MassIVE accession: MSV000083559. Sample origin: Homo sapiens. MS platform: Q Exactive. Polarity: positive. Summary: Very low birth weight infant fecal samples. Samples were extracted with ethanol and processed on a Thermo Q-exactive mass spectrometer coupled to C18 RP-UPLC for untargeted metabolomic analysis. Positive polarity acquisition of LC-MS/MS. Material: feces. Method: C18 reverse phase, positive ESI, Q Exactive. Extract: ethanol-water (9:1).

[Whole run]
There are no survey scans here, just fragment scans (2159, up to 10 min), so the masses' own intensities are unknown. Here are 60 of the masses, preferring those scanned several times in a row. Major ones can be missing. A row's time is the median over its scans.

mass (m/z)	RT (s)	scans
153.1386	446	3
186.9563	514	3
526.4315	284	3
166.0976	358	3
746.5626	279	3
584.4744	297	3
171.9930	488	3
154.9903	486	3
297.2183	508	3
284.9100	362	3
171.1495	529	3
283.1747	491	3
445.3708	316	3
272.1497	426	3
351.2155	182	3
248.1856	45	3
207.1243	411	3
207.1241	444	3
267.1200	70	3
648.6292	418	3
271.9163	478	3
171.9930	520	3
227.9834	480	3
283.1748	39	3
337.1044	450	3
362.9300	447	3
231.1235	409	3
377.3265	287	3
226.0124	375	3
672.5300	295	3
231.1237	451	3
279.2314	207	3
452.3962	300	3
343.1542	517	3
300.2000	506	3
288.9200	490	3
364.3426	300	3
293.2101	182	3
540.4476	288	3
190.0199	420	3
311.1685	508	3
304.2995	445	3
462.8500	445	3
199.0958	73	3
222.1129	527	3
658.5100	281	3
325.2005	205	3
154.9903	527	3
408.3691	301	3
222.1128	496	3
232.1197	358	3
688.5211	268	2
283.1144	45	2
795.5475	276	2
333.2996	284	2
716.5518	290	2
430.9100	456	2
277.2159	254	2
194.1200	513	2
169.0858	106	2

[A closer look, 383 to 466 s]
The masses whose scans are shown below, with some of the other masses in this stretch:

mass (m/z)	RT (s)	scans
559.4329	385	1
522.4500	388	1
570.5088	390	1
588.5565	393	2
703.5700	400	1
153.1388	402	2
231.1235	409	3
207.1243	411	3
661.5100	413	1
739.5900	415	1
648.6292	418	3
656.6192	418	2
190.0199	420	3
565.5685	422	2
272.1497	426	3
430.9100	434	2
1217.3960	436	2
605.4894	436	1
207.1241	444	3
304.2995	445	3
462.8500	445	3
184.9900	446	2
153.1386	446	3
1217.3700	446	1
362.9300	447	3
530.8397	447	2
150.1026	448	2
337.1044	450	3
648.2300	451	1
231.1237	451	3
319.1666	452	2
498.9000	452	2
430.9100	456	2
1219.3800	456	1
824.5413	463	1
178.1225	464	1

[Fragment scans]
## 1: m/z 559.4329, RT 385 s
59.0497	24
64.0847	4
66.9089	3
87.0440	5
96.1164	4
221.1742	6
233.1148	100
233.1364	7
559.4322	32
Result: Small ions: 87.0440 C4H7O2+, 59.0497 C3H7O+.

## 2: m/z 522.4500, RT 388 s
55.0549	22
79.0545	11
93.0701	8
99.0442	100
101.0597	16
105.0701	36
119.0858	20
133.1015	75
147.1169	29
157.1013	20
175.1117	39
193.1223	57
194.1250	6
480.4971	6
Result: Tentative formulas, best first: C32H60NO4+, score 0.73. Assuming C32H60NO4+: peaks explained: 193.1223 C12H17O2+, 175.1117 C12H15O+, 157.1013 C12H13+, 147.1169 C11H15+, 133.1015 C10H13+, 119.0858 C9H11+, 105.0701 C8H9+, 101.0597 C5H9O2+, 99.0442 C5H7O2+, 93.0701 C7H9+, 79.0545 C6H7+, 55.0549 C4H7+.

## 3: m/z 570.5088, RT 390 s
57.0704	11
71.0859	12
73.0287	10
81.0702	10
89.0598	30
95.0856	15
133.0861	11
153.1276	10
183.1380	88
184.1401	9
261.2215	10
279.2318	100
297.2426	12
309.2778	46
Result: C34H68NO5+; most likely C34H64O5 as [M+NH4]+. No structure assigned.
Peaks:
309.2778 C20H37O2+
297.2426 C18H33O3+
279.2318 C18H31O2+
261.2215 C18H29O+
183.1380 C11H19O2+
153.1276 C10H17O+
95.0856 C7H11+
81.0702 C6H9+
73.0287 C3H5O2+
71.0859 C5H11+
57.0704 C4H9+

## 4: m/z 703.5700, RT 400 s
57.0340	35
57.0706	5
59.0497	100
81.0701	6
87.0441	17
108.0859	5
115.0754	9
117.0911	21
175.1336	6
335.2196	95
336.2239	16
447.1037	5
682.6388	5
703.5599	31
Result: Small ions: 87.0441 C4H7O2+, 81.0701 C6H9+, 59.0497 C3H7O+, 57.0340 C3H5O+.

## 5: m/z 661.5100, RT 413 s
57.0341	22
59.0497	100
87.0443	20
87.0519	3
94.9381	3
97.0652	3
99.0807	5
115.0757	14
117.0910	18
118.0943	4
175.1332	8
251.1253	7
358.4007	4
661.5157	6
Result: Small ions: 87.0443 C4H7O2+, 59.0497 C3H7O+, 57.0341 C3H5O+.

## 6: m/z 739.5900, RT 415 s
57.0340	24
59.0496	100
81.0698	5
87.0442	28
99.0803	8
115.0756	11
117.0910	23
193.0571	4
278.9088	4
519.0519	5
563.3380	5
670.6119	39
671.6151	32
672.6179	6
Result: Small ions: 87.0442 C4H7O2+, 81.0698 C6H9+, 59.0496 C3H7O+, 57.0340 C3H5O+.

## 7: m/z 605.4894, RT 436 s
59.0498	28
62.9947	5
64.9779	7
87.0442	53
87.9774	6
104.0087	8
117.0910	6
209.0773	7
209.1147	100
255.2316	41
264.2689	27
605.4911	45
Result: Tentative composition C36H70KO4+. Another ion of the same compound would help confirm this.

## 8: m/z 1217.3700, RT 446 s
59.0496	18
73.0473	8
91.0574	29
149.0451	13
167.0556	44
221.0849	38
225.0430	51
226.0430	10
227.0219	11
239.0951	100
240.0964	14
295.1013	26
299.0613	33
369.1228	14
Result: Reads as siloxane background ion.

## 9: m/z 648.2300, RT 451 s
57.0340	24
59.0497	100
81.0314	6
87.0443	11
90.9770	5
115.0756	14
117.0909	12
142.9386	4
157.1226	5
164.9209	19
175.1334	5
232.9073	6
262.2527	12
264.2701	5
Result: Small ions: 87.0443 C4H7O2+, 59.0497 C3H7O+, 57.0340 C3H5O+.

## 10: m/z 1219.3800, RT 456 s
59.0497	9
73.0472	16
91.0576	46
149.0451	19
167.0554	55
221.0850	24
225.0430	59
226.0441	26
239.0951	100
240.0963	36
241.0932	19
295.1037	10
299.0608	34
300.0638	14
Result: Reads as siloxane background ion.

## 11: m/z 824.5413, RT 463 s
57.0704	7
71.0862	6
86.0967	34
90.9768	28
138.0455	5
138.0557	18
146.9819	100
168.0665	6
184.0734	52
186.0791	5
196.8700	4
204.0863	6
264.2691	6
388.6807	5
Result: Small ions: 168.0665 C8H10NO3+, 138.0557 C7H8NO2+, 86.0967 C5H12N+, 71.0862 C5H11+, 57.0704 C4H9+.

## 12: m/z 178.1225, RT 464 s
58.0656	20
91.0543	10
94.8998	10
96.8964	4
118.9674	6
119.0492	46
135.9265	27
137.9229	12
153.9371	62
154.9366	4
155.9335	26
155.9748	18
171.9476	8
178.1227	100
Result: C11H16NO+; most likely C11H16NO as [M]+. No structure assigned.

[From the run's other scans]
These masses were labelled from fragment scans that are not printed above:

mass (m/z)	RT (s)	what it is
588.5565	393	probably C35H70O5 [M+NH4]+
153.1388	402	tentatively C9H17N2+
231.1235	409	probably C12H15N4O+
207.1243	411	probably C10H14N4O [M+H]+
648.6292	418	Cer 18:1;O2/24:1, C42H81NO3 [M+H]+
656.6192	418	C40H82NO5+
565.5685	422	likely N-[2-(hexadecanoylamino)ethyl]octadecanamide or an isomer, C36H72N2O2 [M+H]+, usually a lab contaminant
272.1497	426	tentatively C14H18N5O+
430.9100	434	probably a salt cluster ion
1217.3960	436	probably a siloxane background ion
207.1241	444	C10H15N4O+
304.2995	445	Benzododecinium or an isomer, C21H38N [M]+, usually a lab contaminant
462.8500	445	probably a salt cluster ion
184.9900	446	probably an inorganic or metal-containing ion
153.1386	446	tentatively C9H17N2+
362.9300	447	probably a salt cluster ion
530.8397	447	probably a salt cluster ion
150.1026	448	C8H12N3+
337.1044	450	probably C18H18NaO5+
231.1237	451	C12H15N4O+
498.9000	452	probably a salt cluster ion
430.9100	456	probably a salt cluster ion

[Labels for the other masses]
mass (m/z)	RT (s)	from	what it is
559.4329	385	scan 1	unknown
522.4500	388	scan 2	unknown
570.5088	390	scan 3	probably C34H64O5 [M+NH4]+
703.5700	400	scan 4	unknown
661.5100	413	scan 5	unknown
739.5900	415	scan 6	unknown
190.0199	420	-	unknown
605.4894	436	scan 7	tentatively C36H70KO4+
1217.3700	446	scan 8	probably a siloxane background ion
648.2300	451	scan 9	unknown
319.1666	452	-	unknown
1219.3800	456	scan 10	probably a siloxane background ion
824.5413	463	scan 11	unknown
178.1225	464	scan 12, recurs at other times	probably C11H16NO [M]+ (perhaps background, or a peak's tail)